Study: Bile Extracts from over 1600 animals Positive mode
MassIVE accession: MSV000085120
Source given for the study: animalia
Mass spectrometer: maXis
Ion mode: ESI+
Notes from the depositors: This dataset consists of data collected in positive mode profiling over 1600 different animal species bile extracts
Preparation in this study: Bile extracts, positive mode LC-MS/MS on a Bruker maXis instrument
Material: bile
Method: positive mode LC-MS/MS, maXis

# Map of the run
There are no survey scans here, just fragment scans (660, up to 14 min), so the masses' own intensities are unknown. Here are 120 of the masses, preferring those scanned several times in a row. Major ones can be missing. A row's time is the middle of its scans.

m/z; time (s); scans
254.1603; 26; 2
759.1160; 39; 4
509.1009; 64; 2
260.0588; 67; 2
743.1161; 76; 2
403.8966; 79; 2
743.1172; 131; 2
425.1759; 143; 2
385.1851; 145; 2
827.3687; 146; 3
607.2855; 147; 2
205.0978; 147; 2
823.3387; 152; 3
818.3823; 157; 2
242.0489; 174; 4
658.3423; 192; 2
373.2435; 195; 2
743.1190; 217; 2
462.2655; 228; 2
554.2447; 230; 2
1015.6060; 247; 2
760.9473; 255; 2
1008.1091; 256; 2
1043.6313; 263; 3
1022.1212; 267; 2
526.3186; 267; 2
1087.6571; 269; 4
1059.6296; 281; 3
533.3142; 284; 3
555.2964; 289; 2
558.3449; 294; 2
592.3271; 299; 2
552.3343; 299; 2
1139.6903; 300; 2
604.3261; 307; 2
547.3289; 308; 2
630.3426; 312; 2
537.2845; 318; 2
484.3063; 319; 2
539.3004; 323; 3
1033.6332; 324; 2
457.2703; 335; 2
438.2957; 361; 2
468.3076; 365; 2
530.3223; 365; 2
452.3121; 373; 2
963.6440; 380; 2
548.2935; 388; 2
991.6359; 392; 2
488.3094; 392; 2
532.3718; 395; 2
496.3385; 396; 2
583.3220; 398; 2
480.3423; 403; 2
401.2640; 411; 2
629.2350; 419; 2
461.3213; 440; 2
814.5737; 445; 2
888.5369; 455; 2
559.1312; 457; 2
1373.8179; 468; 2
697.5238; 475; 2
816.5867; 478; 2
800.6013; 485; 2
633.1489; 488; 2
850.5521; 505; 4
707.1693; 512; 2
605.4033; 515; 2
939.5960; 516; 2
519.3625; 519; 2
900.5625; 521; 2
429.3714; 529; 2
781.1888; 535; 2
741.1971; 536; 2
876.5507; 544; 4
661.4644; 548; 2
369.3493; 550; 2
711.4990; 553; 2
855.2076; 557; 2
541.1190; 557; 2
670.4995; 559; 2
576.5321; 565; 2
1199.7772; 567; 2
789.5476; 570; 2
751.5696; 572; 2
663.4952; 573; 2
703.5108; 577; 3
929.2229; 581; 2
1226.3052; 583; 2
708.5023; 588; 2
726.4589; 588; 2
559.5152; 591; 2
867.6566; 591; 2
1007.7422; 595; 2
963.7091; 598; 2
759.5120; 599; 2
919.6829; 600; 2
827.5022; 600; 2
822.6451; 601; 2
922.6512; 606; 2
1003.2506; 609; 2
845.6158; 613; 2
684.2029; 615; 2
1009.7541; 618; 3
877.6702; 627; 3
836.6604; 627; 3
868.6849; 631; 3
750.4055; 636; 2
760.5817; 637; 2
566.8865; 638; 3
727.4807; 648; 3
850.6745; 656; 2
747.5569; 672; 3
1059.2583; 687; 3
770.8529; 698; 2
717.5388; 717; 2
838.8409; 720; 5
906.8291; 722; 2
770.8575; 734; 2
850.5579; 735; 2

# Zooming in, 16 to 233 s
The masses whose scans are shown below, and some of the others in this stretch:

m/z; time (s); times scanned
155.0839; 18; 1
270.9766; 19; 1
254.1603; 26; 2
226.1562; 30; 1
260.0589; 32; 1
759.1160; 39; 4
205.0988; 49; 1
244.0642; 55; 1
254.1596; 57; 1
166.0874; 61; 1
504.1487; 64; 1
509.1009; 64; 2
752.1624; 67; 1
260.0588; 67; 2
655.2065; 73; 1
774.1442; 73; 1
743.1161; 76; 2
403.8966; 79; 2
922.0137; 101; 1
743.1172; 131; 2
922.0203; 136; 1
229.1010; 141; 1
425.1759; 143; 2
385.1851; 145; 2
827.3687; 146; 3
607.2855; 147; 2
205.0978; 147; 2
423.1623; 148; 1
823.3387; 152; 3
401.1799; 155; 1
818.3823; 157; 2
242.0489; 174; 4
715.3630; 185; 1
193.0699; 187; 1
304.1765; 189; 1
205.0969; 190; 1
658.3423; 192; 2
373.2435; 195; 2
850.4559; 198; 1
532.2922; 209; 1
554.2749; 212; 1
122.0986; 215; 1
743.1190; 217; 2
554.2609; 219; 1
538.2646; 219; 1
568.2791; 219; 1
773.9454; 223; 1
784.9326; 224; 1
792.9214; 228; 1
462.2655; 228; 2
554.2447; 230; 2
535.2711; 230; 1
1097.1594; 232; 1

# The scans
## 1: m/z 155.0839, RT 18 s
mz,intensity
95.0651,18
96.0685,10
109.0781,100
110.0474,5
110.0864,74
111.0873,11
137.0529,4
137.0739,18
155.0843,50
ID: Neutral losses: H2O to 137.0739, CH2O2 to 109.0781.

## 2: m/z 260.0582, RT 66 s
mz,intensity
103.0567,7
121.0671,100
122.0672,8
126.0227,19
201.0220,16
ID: Formula candidates: C10H14NO5S+, score 0.52. The first would be C10H13NO5S as [M+H]+. If C10H14NO5S+: assigned ions: 201.0220 C8H9O4S+, 126.0227 C2H8NO3S+, 103.0567 C5H11S+.

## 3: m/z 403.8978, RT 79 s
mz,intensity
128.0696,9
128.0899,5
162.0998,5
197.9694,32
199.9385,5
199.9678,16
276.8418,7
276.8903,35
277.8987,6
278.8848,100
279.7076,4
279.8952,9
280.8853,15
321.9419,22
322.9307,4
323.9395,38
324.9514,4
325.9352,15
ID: Likely inorganic or metal-containing ion.

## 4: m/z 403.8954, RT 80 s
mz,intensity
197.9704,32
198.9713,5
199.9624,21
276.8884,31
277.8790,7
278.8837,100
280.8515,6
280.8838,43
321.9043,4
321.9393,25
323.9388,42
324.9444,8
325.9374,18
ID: Likely inorganic or metal-containing ion.

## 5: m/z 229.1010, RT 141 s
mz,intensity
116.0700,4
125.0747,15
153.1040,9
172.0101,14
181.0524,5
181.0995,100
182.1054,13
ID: The ion is C10H17N2O2S+.

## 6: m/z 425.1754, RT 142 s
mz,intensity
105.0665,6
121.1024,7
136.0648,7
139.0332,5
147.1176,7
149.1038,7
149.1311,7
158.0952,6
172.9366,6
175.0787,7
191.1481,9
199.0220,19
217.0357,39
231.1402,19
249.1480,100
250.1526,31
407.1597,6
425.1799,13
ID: Ion formula probably C19H30NaO9+. Another ion of the same compound would help confirm this.

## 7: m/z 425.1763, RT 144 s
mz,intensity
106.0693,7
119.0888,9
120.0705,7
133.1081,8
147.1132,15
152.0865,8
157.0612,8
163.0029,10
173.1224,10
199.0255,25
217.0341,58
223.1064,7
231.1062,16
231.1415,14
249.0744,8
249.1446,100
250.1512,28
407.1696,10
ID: Neutral losses: C6H8O6 to 249.1446. Ion formula probably C19H30NaO9+.

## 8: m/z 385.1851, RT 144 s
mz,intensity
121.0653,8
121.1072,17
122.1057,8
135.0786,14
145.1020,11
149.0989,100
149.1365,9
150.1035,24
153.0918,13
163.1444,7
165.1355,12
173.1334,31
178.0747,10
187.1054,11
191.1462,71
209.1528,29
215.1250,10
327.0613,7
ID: Neutral losses: C6H8O6 to 209.1528. C19H29O8+; most likely C19H28O8 as [M+H]+. No structure assigned. Much of the strong signal is not assigned to this ion.

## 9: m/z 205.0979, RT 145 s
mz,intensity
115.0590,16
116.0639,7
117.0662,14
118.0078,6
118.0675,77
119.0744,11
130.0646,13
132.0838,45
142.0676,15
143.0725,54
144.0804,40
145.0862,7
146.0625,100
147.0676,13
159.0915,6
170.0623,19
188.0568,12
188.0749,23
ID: Neutral losses: H2O + NH3 to 170.0623. Fragments: 159.0915 C10H11N2+, 144.0804 C10H10N+, 130.0646 C9H8N+, 117.0662 C4H9N2O2+. The ion is C11H13N2O2+. Much of the strong signal is not assigned to this ion.

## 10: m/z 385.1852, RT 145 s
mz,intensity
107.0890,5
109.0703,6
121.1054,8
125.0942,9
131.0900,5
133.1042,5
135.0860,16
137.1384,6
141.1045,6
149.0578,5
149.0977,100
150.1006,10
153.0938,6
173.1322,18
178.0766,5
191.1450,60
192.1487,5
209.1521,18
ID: Neutral losses: C6H8O6 to 209.1521. C19H29O8+; most likely C19H28O8 as [M+H]+. No structure assigned. Much of the strong signal is not assigned to this ion.

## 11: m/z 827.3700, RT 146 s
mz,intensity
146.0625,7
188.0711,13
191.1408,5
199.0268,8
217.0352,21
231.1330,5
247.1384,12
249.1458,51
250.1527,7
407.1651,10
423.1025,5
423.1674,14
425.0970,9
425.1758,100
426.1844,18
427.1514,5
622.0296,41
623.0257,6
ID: Ion formula probably C32H65N2O18P2+. Another ion of the same compound would help confirm this.

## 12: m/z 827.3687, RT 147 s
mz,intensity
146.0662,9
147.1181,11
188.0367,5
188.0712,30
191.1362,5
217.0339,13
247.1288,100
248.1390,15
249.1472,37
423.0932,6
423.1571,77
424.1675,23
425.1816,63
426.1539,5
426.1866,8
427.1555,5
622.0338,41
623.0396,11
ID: Tentatively the lipid LPC 8:1;O2 (C16H32NO9P, [2M+H]+). Another ion of the same compound would help confirm this.

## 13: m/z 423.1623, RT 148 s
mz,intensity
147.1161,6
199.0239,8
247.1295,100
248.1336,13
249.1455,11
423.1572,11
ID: Neutral losses: C6H8O6 to 247.1295. Ion formula probably C19H28NaO9+.

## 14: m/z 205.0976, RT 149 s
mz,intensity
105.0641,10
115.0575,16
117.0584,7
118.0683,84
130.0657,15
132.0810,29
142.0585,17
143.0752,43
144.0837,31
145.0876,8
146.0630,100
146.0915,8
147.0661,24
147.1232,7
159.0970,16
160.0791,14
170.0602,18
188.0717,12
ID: Neutral losses: NH3 to 188.0717, H2O + NH3 to 170.0602, C2H5NO2 to 130.0657. Ion formula probably C11H13N2O2+. A better scan would help confirm this. Much of the strong signal is not assigned to this ion.

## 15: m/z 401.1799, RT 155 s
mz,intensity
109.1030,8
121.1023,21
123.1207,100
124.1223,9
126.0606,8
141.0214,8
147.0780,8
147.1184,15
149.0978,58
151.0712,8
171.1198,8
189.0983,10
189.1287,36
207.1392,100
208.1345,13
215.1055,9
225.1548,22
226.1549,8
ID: Peaks explained: 215.1055 C14H15O2+, 207.1392 C13H19O2+, 189.1287 C13H17O+, 121.1023 C9H13+. C19H29O9+; most likely C19H28O9 as [M+H]+. No structure assigned. Much of the strong signal is not assigned to this ion.

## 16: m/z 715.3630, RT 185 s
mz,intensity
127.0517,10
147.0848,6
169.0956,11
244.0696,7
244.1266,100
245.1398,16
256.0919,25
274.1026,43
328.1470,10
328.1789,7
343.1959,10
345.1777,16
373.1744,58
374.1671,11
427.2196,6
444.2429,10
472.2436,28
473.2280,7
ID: Not annotated.

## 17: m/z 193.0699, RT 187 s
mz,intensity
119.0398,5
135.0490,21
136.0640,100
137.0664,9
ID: Formula candidates: C8H9N4O2+, score 0.15.

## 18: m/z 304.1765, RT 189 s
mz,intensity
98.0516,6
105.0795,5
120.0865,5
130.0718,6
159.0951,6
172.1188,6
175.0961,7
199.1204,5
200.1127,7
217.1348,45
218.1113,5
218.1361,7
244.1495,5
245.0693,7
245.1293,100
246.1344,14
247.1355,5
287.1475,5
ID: Assigned product ions: 245.1293 C14H17N2O2+, 217.1348 C13H17N2O+, 200.1127 C7H14N5O2+, 172.1188 C6H14N5O+. Tentatively N=C(N)NCCCC1NC(=O)C(Cc2ccccc2)NC1=O or a related isomer (C15H21N5O2, [M+H]+). Class: Carboxylic acids and derivatives.

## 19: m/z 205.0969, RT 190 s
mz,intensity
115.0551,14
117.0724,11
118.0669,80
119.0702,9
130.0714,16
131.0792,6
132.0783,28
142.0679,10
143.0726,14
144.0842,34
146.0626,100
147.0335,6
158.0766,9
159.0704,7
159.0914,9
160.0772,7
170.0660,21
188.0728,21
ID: Ion formula probably C11H13N2O2+. Another ion of the same compound would help confirm this. Much of the strong signal is not assigned to this ion.

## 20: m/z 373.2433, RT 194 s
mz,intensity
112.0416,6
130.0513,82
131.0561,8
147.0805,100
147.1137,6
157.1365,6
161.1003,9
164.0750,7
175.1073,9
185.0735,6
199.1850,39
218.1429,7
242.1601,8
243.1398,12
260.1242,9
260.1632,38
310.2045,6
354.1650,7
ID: Peaks explained: 260.1632 C16H22NO2+, 175.1073 C7H15N2O3+, 147.0805 C10H11O+. C17H33N4O5+; most likely C17H32N4O5 as [M+H]+. No structure assigned.
Chance of each structure for C17H32N4O5 [M+H]+:
- 0.20 Leu-Leu-Gln, CC(C)CC(N)C(=O)NC(CC(C)C)C(=O)NC(CCC(N)=O)C(=O)O
- 0.16 Ile-Ile-Gln, CCC(C)C(N)C(=O)NC(C(=O)NC(CCC(N)=O)C(=O)O)C(C)CC
- 0.11 Ile-Leu-Gln, CCC(C)C(N)C(=O)NC(CC(C)C)C(=O)NC(CCC(N)=O)C(=O)O
- 0.53 something else

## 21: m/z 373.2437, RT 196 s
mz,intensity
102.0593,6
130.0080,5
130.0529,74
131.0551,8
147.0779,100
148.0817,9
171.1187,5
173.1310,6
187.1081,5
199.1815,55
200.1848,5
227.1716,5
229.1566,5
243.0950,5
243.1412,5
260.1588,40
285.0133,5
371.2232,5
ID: Ion formula probably C17H33N4O5+.
Chance of each structure for C17H32N4O5 [M+H]+:
- 0.21 Leu-Leu-Gln, CC(C)CC(N)C(=O)NC(CC(C)C)C(=O)NC(CCC(N)=O)C(=O)O
- 0.10 Ile-Ile-Gln, CCC(C)C(N)C(=O)NC(C(=O)NC(CCC(N)=O)C(=O)O)C(C)CC
- 0.08 Ile-Leu-Gln, CCC(C)C(N)C(=O)NC(CC(C)C)C(=O)NC(CCC(N)=O)C(=O)O
- 0.04 Leu-Ile-Gln, CCC(C)C(NC(=O)C(N)CC(C)C)C(=O)NC(CCC(N)=O)C(=O)O
- 0.57 something else

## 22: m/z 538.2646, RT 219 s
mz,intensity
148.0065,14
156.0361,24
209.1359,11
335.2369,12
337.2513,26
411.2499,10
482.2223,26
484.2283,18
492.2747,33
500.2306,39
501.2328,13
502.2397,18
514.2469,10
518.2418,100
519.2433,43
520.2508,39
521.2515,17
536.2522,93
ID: Unassigned.

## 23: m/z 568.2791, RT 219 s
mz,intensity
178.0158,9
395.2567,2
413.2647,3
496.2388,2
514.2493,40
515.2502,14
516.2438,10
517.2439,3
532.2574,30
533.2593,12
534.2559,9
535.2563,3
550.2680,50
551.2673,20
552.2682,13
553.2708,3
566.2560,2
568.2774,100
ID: Neutral losses: H2O to 550.2680, 2 H2O to 532.2574, 3 H2O to 514.2493. Ion formula probably C27H44NaO11+. The selected precursor is its M+1 isotope peak.

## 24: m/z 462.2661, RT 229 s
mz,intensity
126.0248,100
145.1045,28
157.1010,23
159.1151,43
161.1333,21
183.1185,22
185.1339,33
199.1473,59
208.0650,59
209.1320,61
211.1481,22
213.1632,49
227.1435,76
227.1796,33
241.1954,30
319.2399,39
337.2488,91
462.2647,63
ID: Ion formula probably C26H40NO4S+.

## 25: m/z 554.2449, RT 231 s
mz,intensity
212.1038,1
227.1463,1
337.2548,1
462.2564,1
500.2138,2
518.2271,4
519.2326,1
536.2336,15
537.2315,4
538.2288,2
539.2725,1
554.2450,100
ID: Neutral losses: H2O to 536.2336, 2 H2O to 518.2271, 3 H2O to 500.2138.

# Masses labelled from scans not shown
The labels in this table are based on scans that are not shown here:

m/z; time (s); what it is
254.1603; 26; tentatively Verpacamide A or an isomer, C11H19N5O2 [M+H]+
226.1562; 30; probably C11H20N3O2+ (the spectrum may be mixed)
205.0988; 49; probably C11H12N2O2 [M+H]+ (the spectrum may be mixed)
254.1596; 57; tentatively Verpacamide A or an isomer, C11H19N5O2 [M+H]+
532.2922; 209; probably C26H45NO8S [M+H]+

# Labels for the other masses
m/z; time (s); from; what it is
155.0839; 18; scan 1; unknown
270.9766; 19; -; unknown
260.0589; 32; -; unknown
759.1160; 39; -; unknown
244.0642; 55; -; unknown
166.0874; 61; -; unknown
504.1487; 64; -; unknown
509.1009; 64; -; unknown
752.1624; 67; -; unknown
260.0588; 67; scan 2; unknown
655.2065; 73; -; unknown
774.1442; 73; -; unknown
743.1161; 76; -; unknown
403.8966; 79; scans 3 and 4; probably an inorganic or metal-containing ion
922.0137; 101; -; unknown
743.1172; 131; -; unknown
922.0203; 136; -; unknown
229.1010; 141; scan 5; probably C10H17N2O2S+
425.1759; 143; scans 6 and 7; tentatively C19H30NaO9+
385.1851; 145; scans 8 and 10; probably C19H28O8 [M+H]+ (the spectrum may be mixed)
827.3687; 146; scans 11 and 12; tentatively LPC 8:1;O2, C16H32NO9P [2M+H]+
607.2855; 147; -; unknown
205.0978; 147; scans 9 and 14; probably C11H13N2O2+ (the spectrum may be mixed)
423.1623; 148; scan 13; tentatively C19H28NaO9+
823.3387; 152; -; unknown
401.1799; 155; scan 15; probably C19H28O9 [M+H]+ (the spectrum may be mixed)
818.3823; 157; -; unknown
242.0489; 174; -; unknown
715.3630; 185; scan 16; unknown
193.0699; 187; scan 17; unknown
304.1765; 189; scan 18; tentatively N=C(N)NCCCC1NC(=O)C(Cc2ccccc2)NC1=O or an isomer, C15H21N5O2 [M+H]+
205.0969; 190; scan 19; tentatively C11H13N2O2+ (the spectrum may be mixed)
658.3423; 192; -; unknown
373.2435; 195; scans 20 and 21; probably C17H32N4O5 [M+H]+
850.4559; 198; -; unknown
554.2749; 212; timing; probably [M+Na]+ of the molecule that gives 532.2922 (C26H45NO8S)
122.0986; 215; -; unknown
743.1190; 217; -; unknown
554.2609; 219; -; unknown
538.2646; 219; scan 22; unknown
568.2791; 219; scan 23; perhaps an isotope peak of C27H44NaO11+
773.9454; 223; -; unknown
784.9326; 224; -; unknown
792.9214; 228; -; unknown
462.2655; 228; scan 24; tentatively C26H40NO4S+
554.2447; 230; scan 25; unknown
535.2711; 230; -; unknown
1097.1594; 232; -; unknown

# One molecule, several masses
- At 209 s, 2 masses probably come from one molecule, C26H45NO8S: 532.2922 [M+H]+ and 554.2749 [M+Na]+.